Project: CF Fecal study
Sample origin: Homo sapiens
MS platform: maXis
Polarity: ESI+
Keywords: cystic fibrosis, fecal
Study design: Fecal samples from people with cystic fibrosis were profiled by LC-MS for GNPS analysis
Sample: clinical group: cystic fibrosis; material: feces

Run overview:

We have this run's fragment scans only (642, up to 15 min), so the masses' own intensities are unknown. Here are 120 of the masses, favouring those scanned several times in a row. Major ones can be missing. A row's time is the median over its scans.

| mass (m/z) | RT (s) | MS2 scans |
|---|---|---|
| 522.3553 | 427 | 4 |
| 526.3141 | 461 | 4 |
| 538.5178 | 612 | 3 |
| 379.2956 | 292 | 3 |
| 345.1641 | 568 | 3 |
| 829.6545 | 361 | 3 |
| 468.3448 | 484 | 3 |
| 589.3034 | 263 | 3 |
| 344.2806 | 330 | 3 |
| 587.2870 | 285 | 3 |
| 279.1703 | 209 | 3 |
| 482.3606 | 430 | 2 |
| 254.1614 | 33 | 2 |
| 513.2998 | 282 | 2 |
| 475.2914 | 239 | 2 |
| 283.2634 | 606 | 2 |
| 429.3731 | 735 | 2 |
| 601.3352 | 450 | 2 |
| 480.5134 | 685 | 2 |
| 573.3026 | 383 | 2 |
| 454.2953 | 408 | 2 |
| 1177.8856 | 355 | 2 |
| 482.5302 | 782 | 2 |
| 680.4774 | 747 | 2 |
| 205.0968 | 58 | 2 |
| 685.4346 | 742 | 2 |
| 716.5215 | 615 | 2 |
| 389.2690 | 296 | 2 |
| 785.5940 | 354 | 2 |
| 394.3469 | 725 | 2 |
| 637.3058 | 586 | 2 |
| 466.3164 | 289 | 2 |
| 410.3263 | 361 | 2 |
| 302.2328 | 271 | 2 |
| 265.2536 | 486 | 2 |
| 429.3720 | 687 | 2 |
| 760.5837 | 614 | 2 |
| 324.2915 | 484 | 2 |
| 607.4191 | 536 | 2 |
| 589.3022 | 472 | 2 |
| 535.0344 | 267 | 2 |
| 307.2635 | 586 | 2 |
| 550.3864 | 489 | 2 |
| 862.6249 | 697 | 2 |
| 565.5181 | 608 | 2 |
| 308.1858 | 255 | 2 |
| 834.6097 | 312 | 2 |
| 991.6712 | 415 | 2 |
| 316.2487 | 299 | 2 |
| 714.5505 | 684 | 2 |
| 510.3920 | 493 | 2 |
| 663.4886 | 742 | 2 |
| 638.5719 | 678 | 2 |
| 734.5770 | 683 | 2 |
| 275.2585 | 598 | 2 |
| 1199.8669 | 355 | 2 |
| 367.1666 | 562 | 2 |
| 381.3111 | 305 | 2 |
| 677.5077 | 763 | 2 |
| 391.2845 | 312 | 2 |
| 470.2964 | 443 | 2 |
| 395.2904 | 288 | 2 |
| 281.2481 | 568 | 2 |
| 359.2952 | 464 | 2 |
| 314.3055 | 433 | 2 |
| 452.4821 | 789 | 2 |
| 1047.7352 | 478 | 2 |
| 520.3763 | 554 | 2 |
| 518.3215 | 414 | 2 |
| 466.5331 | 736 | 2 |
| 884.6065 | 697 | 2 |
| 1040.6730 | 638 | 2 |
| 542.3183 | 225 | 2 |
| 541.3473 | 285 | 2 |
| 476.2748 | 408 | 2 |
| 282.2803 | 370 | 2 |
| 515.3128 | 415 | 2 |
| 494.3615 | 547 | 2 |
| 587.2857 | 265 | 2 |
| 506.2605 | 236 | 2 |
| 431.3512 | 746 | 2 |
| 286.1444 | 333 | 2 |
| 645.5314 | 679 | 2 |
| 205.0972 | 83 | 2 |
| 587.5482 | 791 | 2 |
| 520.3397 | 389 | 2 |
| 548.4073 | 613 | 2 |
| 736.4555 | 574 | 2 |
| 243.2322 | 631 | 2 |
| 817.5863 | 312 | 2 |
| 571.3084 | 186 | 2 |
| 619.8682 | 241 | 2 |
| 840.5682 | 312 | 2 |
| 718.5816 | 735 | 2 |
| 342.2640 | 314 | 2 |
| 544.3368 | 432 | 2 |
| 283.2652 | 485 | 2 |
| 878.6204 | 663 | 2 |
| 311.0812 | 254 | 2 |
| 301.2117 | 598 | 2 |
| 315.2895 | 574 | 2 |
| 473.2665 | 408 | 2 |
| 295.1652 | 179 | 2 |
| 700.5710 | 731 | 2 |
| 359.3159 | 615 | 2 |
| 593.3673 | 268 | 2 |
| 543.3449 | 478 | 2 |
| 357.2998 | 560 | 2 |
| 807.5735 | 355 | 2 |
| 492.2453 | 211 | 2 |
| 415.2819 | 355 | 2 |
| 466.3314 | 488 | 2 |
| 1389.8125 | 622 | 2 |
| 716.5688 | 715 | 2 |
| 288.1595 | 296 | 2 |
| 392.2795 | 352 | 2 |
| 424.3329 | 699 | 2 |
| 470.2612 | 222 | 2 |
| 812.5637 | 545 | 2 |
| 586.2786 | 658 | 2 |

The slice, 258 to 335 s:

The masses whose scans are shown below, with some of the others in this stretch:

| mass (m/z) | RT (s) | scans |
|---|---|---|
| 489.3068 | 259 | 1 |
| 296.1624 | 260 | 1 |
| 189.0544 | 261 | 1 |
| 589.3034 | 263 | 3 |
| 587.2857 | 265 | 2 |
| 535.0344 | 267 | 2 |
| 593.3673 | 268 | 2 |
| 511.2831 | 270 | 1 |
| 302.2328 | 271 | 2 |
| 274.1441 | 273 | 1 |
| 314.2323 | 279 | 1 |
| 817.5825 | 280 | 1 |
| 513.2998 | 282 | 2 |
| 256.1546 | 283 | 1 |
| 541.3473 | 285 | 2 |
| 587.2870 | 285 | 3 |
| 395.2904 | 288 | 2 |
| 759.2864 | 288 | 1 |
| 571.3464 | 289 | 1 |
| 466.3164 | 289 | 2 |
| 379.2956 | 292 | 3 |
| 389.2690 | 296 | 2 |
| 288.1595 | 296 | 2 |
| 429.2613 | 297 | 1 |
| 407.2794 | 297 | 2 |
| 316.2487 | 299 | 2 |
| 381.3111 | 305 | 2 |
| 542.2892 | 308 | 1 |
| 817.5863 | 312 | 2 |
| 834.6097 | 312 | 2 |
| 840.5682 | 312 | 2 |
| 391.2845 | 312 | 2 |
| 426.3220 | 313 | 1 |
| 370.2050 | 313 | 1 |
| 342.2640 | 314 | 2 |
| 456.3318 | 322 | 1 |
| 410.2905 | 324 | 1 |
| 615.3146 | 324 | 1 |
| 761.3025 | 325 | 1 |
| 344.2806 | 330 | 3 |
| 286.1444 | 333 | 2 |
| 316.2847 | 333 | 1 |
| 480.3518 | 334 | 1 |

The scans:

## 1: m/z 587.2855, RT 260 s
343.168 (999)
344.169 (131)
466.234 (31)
Likely formula C33H38N4O6 ([M+H]+, ion C33H39N4O6+). (p = 0.98).
Structure candidates for C33H38N4O6 [M+H]+, most likely first: C=CC1=C(C)C(Cc2[nH]c(C=C3N=C(CC4NC(=O)C(C)=C4C=C)C(C)=C3CCC(=O)O)c(CCC(=O)O)c2C)NC1=O (in silico) (0.13) | none of these (0.87)

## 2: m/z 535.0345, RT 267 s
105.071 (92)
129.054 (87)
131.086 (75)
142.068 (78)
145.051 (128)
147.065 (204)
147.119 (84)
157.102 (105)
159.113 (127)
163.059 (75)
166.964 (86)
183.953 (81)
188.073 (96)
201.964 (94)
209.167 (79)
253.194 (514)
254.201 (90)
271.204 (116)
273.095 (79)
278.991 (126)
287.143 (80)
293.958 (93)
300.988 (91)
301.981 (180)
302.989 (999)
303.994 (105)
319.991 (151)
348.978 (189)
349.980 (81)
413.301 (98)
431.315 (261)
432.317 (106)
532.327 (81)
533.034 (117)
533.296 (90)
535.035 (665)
Low-mass fragments fit 131.086 C10H11+, 105.071 C8H9+. Formula: undetermined. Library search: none.

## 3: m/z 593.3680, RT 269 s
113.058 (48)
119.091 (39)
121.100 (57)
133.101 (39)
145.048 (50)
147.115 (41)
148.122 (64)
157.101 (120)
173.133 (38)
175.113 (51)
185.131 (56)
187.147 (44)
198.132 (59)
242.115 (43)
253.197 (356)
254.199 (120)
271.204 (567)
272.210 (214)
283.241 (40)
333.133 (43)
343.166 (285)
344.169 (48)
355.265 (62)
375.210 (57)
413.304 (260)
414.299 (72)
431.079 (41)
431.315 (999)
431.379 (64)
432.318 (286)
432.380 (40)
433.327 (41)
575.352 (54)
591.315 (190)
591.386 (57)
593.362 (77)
Mass differences fit C6H10O5 to 431.315, C6H12O6 to 413.304. Low-mass fragments fit 157.101 C12H13+. Formula: undetermined. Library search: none.

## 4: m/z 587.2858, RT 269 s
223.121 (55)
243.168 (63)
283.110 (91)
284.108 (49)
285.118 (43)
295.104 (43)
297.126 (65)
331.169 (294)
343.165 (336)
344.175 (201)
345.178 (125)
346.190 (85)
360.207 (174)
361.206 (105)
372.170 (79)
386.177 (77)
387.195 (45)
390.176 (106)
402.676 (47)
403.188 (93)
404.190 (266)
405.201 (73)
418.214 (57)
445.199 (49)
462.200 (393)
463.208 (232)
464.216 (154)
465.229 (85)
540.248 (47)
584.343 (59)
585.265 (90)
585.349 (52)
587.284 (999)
Likely formula C33H38N4O6 ([M+H]+, ion C33H39N4O6+). (p = 0.90). Likely class: Tetrapyrroles and derivatives.
Peak formulas, by exact mass: 223.121 C12H17NO3+• | 284.108 C20H14NO+ | 285.118 C11H17N4O5+ | 295.104 C12H15N4O5+ | 331.169 C23H23O2+ | 343.165 C19H23N2O4+ | 344.175 C22H22N3O+ | 345.178 C14H25N4O6+ | 346.190 C22H24N3O+ | 360.207 C23H26N3O+ | 361.206 C24H27NO2+• | 372.170 C23H22N3O2+ | 386.177 C25H24NO3+ | 387.195 C26H27O3+ | 390.176 C20H26N2O6+• | 404.190 C28H24N2O+• | 405.201 C21H29N2O6+ (C12H10N2 lost) | 445.199 C28H29O5+ (C5H10N4O lost) | 462.200 C26H28N3O5+ (C7H11NO lost) | 463.208 C26H29N3O5+• | 464.216 C26H30N3O5+ (C7H9NO lost) | 540.248 C32H34N3O5+ (CH5NO lost) | 587.284 C33H39N4O6+ (precursor)

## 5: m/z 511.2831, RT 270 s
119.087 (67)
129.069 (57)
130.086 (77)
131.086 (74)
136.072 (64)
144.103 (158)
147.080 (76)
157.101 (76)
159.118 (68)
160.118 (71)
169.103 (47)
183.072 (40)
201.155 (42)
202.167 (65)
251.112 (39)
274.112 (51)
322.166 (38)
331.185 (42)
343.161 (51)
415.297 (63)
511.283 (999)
Likely formula C26H42N2O6S ([M+H]+, ion C26H43N2O6S+). This scan alone may not settle the call. (p = 0.71).
Structure candidates for C26H42N2O6S [M+H]+, most likely first: Leukotriene d4 methyl ester, CCCCCC=CCC=CC=CC=CC(SCC(N)C(=O)NCC(=O)O)C(O)CCCC(=O)OC (0.25) | none of these (0.75)
Peak formulas, by exact mass: 130.086 C6H12NO2+ | 131.086 C10H11+ | 147.080 C10H11O+ | 157.101 C12H13+ | 159.118 C12H15+ | 183.072 C9H13NOS+• | 274.112 C12H20NO4S+ | 322.166 C17H24NO5+ (C9H19NOS lost) | 511.283 C26H43N2O6S+ (precursor)

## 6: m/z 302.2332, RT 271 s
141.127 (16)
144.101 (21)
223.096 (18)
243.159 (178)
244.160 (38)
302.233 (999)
Composition C16H32NO4+; not identified further. (p = 0.99). Likely class: Fatty Acyls.
Peak formulas, by exact mass: 141.127 C9H17O+ (C7H15NO3 lost) | 243.159 C13H23O4+ (C3H9N lost) | 302.233 C16H32NO4+ (precursor)

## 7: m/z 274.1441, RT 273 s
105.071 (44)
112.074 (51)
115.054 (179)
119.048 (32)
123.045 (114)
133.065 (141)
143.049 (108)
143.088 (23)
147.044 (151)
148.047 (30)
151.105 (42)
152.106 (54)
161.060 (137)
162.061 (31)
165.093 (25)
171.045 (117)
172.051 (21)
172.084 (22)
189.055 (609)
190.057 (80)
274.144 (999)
Composition C16H20NO3+; not identified further. (p = 1.00).
Peak formulas, by exact mass: 105.071 C8H9+ (C8H11NO3 lost) | 115.054 C9H7+ (C7H13NO3 lost) | 119.048 C8H7O+ (C8H13NO2 lost) | 133.065 C9H9O+ (C7H11NO2 lost) | 143.049 C10H7O+ (C6H13NO2 lost) | 147.044 C9H7O2+ (C7H13NO lost) | 152.106 C9H14NO+ (C7H6O2 lost) | 161.060 C10H9O2+ (C6H11NO lost) | 189.055 C11H9O3+ (C5H11N lost) | 274.144 C16H20NO3+ (precursor)

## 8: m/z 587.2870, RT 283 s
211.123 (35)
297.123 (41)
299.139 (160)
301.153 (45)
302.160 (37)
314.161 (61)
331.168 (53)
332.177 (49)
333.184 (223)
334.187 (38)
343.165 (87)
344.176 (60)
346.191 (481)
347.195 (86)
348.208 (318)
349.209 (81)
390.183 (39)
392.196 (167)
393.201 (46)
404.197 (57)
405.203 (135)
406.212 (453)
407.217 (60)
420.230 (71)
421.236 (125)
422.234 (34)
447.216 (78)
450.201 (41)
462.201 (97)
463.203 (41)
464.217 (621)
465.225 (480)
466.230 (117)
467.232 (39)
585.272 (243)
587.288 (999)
Likely formula C33H38N4O6 ([M+H]+, ion C33H39N4O6+). (p = 0.97).
Structure candidates for C33H38N4O6 [M+H]+, most likely first: C=CC1=C(C)C(Cc2[nH]c(C=c3[nH]c(=CC4=NC(=O)C(C)C4=CC)c(C)c3CCC(=O)O)c(CCC(=O)O)c2C)NC1=O (0.22) | none of these (0.78)
Peak formulas, by exact mass: 211.123 C14H15N2+ | 297.123 C17H17N2O3+ | 299.139 C17H19N2O3+ | 301.153 C17H21N2O3+ | 302.160 C14H24NO6+ | 314.161 C15H24NO6+ | 343.165 C19H23N2O4+ | 344.176 C22H22N3O+ | 346.191 C22H24N3O+ | 348.208 C22H26N3O+ | 392.196 C23H26N3O3+ (C10H13NO3 lost) | 404.197 C24H26N3O3+ (C9H13NO3 lost) | 405.203 C21H29N2O6+ (C12H10N2 lost) | 406.212 C24H28N3O3+ (C9H11NO3 lost) | 422.234 C26H32NO4+ (C7H7N3O2 lost) | 447.216 C28H31O5+ (C5H8N4O lost) | 450.201 C25H28N3O5+ (C8H11NO lost) | 462.201 C26H28N3O5+ (C7H11NO lost) | 464.217 C26H30N3O5+ (C7H9NO lost) | 465.225 C28H33O6+ (C5H6N4 lost) | 587.288 C33H39N4O6+ (precursor)

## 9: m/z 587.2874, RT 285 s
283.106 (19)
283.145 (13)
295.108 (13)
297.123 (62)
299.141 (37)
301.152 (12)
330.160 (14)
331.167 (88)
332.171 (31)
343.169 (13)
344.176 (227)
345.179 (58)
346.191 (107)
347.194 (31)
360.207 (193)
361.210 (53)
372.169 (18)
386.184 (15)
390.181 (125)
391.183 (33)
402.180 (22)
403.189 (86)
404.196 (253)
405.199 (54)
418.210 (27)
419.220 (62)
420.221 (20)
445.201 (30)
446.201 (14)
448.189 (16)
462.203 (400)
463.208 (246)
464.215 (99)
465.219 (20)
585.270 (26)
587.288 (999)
Likely formula C33H38N4O6 ([M+H]+, ion C33H39N4O6+). (p = 0.91). Likely class: Tetrapyrroles and derivatives.
Structure candidates for C33H38N4O6 [M+H]+, most likely first: C=CC1=C(C)C(=O)NC1=CC1=NC(=Cc2[nH]c(CC3NC(=O)C(CC)=C3C)c(C)c2CCC(=O)O)C(CCC(=O)O)=C1C (in silico) (0.12) | none of these (0.88)
Peak formulas, by exact mass: 283.106 C16H15N2O3+ | 297.123 C17H17N2O3+ | 299.141 C17H19N2O3+ | 331.167 C18H23N2O4+ | 344.176 C22H22N3O+ | 346.191 C22H24N3O+ | 360.207 C23H26N3O+ | 372.169 C23H22N3O2+ | 390.181 C23H24N3O3+ (C10H15NO3 lost) | 402.180 C24H24N3O3+ (C9H15NO3 lost) | 404.196 C24H26N3O3+ (C9H13NO3 lost) | 445.201 C28H29O5+ (C5H10N4O lost) | 462.203 C26H28N3O5+ (C7H11NO lost) | 463.208 C26H29N3O5+• | 587.288 C33H39N4O6+ (precursor)

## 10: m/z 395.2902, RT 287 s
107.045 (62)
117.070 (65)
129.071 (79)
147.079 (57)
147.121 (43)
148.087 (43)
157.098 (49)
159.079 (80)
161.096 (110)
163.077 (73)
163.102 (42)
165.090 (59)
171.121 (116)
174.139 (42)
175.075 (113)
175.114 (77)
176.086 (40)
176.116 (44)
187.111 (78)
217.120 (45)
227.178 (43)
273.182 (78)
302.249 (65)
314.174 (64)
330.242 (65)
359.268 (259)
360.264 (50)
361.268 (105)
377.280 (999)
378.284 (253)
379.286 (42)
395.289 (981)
Ion formula probably C22H39N2O4+. This ion alone may not settle the call. (p = 0.64).
Peak formulas, by exact mass: 107.045 C2H7N2O3+ | 117.070 C9H9+ | 129.071 C10H9+ | 157.098 C7H13N2O2+ | 161.096 C11H13O+ | 165.090 C10H13O2+ | 175.075 C11H11O2+ | 187.111 C13H15O+ | 273.182 C13H25N2O4+ (C9H14 lost) | 302.249 C20H32NO+ (C2H7NO3 lost) | 330.242 C21H32NO2+ | 359.268 C22H35N2O2+ (2 H2O lost) | 377.280 C22H37N2O3+ (H2O lost) | 395.289 C22H39N2O4+ (precursor)

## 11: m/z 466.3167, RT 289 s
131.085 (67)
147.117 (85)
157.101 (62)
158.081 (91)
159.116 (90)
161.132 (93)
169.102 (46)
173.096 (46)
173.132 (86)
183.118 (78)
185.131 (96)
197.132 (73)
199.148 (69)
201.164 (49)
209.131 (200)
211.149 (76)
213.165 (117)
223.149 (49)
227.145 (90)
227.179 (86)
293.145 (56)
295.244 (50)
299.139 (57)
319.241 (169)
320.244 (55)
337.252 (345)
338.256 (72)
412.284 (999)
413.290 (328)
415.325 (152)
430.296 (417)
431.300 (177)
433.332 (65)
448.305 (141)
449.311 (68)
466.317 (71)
Neutral formula C26H43NO6 ([M+H]+); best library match glycocholic acid, SMILES CC(CCC(=O)NCC(=O)O)C1CCC2C3C(O)CC4CC(O)CCC4(C)C3CC(O)C12C.
Peak formulas, by exact mass: 157.101 C12H13+ | 158.081 C7H12NO3+ | 159.116 C12H15+ | 169.102 C13H13+ | 173.132 C13H17+ | 183.118 C14H15+ | 197.132 C15H17+ | 199.148 C15H19+ | 201.164 C15H21+ | 209.131 C16H17+ | 211.149 C16H19+ | 213.165 C16H21+ | 223.149 C17H19+ | 227.179 C17H23+ | 319.241 C24H31+ | 337.252 C24H33O+ | 412.284 C26H38NO3+ (3 H2O lost) | 430.296 C26H40NO4+ (2 H2O lost) | 448.305 C26H42NO5+ (H2O lost) | 466.317 C26H44NO6+ (precursor)

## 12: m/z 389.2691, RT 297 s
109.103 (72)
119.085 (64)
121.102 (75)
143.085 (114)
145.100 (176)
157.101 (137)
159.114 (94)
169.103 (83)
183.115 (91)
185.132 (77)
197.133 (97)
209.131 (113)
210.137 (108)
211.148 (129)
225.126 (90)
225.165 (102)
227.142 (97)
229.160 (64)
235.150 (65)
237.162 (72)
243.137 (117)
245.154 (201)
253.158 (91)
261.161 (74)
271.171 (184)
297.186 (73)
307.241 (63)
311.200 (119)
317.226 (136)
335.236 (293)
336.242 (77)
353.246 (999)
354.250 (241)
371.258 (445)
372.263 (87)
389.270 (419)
Composition C24H37O4+; not identified further. (p = 1.00).
Peak formulas, by exact mass: 119.085 C9H11+ | 121.102 C9H13+ | 143.085 C11H11+ | 145.100 C11H13+ | 157.101 C12H13+ | 185.132 C14H17+ | 197.133 C15H17+ (C9H20O4 lost) | 209.131 C16H17+ | 211.148 C16H19+ (C8H18O4 lost) | 225.165 C17H21+ (C7H16O4 lost) | 227.142 C16H19O+ (C8H18O3 lost) | 229.160 C16H21O+ (C8H16O3 lost) | 243.137 C16H19O2+ (C8H18O2 lost) | 245.154 C16H21O2+ (C8H16O2 lost) | 271.171 C18H23O2+ (C6H14O2 lost) | 307.241 C23H31+ | 311.200 C21H27O2+ | 317.226 C24H29+ | 335.236 C24H31O+ (3 H2O lost) | 353.246 C24H33O2+ (2 H2O lost) | 371.258 C24H35O3+ (H2O lost) | 389.270 C24H37O4+ (precursor)

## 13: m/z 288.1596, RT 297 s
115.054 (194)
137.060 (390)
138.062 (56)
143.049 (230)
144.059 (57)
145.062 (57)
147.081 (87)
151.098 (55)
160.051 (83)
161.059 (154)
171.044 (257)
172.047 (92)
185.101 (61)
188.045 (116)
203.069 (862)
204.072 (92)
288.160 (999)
Composition C17H22NO3+; not identified further. (p = 1.00).
Peak formulas, by exact mass: 115.054 C9H7+ (C8H15NO3 lost) | 137.060 C8H9O2+ (C9H13NO lost) | 143.049 C10H7O+ (C7H15NO2 lost) | 147.081 C10H11O+ (C7H11NO2 lost) | 161.059 C10H9O2+ (C7H13NO lost) | 171.044 C11H7O2+ (C6H15NO lost) | 203.069 C12H11O3+ (C5H11N lost) | 288.160 C17H22NO3+ (precursor)

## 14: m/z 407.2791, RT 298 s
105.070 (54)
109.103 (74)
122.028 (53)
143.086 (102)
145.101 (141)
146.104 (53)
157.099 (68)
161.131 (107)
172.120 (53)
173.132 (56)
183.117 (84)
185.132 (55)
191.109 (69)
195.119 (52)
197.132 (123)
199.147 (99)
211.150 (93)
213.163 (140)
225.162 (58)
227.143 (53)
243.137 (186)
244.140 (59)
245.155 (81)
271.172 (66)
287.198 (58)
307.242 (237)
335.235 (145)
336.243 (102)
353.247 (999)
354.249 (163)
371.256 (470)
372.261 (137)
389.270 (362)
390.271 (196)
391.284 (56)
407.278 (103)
[M+H]+ of C24H38O5; best candidate, uncertain: 3-alpha-7-beta-12-keto, CC(CCC(=O)O)C1CCC2C3C(O)CC4CC(O)CCC4(C)C3CC(=O)C12C. (p = 0.56). Likely class: Steroids and steroid derivatives.
Structure candidates for C24H38O5 [M+H]+, most likely first: 3-alpha-7-beta-12-keto, CC(CCC(=O)O)C1CCC2C3C(O)CC4CC(O)CCC4(C)C3CC(=O)C12C (0.56) | 3alpha,12beta-Dihydroxy-11-oxo-5beta-cholan-24-oic Acid, CC(CCC(=O)O)C1CCC2C3CCC4CC(O)CCC4(C)C3C(=O)C(O)C12C (0.05) | CC(CCC(=O)O)C1CC(=O)C2C3CCC4CC(O)CCC4(C)C3CC(O)C12C (0.04) | none of these (0.35)
Peak formulas, by exact mass: 105.070 C8H9+ | 143.086 C11H11+ | 145.101 C11H13+ | 173.132 C13H17+ | 183.117 C14H15+ | 185.132 C14H17+ | 197.132 C15H17+ | 213.163 C16H21+ (C8H18O5 lost) | 245.155 C16H21O2+ (C8H18O3 lost) | 307.242 C23H31+ | 335.235 C24H31O+ | 336.243 C24H32O+• | 353.247 C24H33O2+ (3 H2O lost) | 389.270 C24H37O4+ (H2O lost) | 407.278 C24H39O5+ (precursor)

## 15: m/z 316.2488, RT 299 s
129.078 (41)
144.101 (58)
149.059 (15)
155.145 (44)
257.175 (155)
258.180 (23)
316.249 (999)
Composition C17H34NO4+; not identified further. (p = 0.99).
Peak formulas, by exact mass: 144.101 C7H14NO2+ (C10H20O2 lost) | 149.059 C9H9O2+ | 257.175 C14H25O4+ (C3H9N lost) | 316.249 C17H34NO4+ (precursor)

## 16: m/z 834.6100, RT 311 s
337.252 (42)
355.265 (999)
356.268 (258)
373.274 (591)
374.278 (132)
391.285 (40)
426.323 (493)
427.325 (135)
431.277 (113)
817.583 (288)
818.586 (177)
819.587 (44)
Composition C48H84NO10+; not identified further. (p = 0.97). Likely class: Steroids and steroid derivatives.
Peak formulas, by exact mass: 337.252 C24H33O+ | 355.265 C24H35O2+ | 373.274 C24H37O3+ | 426.323 C24H44NO5+ | 431.277 C26H39O5+ | 817.583 C48H81O10+ (NH3 lost) | 818.586 C48H82O10+•

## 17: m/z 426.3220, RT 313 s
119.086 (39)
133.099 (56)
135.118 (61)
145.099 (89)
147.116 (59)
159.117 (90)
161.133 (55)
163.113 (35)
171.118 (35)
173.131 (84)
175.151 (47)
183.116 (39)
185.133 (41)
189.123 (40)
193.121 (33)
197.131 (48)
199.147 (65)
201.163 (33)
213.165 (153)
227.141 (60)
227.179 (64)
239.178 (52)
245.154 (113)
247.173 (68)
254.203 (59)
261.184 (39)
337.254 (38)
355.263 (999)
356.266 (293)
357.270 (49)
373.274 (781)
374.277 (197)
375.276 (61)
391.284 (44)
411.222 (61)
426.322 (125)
cholic acid, CC(CCC(=O)O)C1CCC2C3C(O)CC4CC(O)CCC4(C)C3CC(O)C12C or a close isomer (C24H40O5, [M+NH4]+). (p = 0.96). Likely class: Steroids and steroid derivatives.
Structure candidates for C24H40O5 [M+NH4]+, most likely first: cholic acid, CC(CCC(=O)O)C1CCC2C3C(O)CC4CC(O)CCC4(C)C3CC(O)C12C (0.44) | Muricholic acid, CC(CCC(=O)O)C1CCC2C3C(O)C(O)C4CC(O)CCC4(C)C3CCC12C (0.10) | CC(CCC(=O)O)C1C(O)CC2C3C(O)CC4CCCCC4(C)C3CC(O)C21C (0.07) | CC(CCC(=O)O)C1CC(O)C2C3CCC4CC(O)CCC4(C)C3C(O)CC12C (0.05) | 1,3,12-Trihydroxycholan-24-oic acid, CC(CCC(=O)O)C1CCC2C3CCC4CC(O)CC(O)C4(C)C3CC(O)C12C (0.04) | none of these (0.30)
Peak formulas, by exact mass: 135.118 C10H15+ | 159.117 C12H15+ | 161.133 C12H17+ | 185.133 C14H17+ | 199.147 C15H19+ | 213.165 C16H21+ | 227.179 C17H23+ | 355.263 C24H35O2+ | 373.274 C24H37O3+ (2 H2O + NH3 lost) | 391.284 C24H39O4+ (H2O + NH3 lost) | 426.322 C24H44NO5+ (precursor)

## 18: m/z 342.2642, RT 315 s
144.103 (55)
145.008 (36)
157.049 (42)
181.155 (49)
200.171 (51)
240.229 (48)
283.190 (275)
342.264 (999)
Composition C19H36NO4+; not identified further. (p = 0.96). Likely class: Fatty Acyls.
Peak formulas, by exact mass: 157.049 C7H9O4+ (C12H27N lost) | 283.190 C16H27O4+ (C3H9N lost) | 342.264 C19H36NO4+ (precursor)

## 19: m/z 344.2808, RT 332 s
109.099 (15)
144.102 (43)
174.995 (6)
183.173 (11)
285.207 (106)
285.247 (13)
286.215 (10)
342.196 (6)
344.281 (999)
Composition C19H38NO4+; not identified further. (p = 0.99). Likely class: Fatty Acyls.
Peak formulas, by exact mass: 144.102 C7H14NO2+ | 183.173 C12H23O+ (C7H15NO3 lost) | 285.207 C16H29O4+ (C3H9N lost) | 344.281 C19H38NO4+ (precursor)

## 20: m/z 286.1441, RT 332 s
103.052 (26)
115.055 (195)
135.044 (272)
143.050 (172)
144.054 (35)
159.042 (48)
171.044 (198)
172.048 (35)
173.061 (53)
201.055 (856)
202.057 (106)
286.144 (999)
Neutral formula C17H19NO3 ([M+H]+); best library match Piperine, SMILES O=C(C=CC=Cc1ccc2c(c1)OCO2)N1CCCCC1.
Peak formulas, by exact mass: 115.055 C9H7+ (C8H13NO3 lost) | 135.044 C8H7O2+ (C9H13NO lost) | 143.050 C10H7O+ (C7H13NO2 lost) | 171.044 C11H7O2+ (C6H13NO lost) | 173.061 C11H9O2+ (C6H11NO lost) | 201.055 C12H9O3+ (C5H11N lost) | 286.144 C17H20NO3+ (precursor)

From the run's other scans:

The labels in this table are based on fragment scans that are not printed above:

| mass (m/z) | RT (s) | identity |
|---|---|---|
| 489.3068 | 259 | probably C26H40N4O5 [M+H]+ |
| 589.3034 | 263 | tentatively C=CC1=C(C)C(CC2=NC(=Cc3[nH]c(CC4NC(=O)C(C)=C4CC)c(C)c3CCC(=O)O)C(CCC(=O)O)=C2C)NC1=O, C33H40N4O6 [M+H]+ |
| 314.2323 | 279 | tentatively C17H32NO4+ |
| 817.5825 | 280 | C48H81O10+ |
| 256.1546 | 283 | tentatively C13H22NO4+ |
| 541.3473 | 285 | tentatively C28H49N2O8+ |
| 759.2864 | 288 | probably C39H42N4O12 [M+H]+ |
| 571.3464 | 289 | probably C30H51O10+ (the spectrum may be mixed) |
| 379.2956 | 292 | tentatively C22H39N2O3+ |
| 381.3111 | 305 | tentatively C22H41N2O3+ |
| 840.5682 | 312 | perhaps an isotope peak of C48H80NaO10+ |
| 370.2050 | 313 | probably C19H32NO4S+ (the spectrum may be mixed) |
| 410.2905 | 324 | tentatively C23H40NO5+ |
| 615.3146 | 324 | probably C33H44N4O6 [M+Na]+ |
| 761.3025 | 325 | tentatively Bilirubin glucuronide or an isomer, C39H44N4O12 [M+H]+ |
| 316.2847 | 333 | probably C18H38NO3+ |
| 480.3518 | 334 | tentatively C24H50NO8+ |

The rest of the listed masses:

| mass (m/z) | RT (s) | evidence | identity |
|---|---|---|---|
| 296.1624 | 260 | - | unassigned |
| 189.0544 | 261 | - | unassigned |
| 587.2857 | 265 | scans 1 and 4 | probably C33H38N4O6 [M+H]+ |
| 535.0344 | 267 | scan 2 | unassigned |
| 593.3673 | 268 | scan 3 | unassigned |
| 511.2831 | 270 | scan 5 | probably C26H42N2O6S [M+H]+ |
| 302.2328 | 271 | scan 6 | C16H32NO4+ |
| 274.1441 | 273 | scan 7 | C16H20NO3+ |
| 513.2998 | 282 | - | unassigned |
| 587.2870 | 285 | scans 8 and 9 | probably C33H38N4O6 [M+H]+ |
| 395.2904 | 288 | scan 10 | tentatively C22H39N2O4+ |
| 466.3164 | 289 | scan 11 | putatively glycocholic acid, C26H43NO6 [M+H]+ |
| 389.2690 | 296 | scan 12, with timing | probably [M+H-H2O]+ of the molecule that gives 407.2794 (tentatively 3-alpha-7-beta-12-keto) |
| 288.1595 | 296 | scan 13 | C17H22NO3+ |
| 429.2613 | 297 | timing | probably [M+Na]+ of the molecule that gives 407.2794 (tentatively 3-alpha-7-beta-12-keto) |
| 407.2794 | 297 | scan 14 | tentatively 3-alpha-7-beta-12-keto, C24H38O5 [M+H]+ |
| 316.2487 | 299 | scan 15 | C17H34NO4+ |
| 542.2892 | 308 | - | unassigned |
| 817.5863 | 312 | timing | probably [2M+H]+ of the molecule that gives 426.3220 (cholic acid or an isomer) |
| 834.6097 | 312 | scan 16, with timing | probably [2M+NH4]+ of the molecule that gives 426.3220 (cholic acid or an isomer) |
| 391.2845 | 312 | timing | probably [M+H-H2O]+ of the molecule that gives 426.3220 (cholic acid or an isomer) |
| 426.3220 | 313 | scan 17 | cholic acid or an isomer, C24H40O5 [M+NH4]+ |
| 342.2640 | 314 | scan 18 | C19H36NO4+ |
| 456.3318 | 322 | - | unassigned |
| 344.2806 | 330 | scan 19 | C19H38NO4+ |
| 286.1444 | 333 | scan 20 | putatively Piperine, C17H19NO3 [M+H]+ |

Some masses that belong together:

- At 297 s, 3 masses probably come from one molecule, tentatively 3-alpha-7-beta-12-keto (C24H38O5): 407.2794 [M+H]+, 429.2613 [M+Na]+ and 389.2690 [M+H-H2O]+.
- At 313 s, 4 masses probably come from one molecule, cholic acid or an isomer (C24H40O5): 426.3220 [M+NH4]+, 391.2845 [M+H-H2O]+, 817.5863 [2M+H]+ and 834.6097 [2M+NH4]+.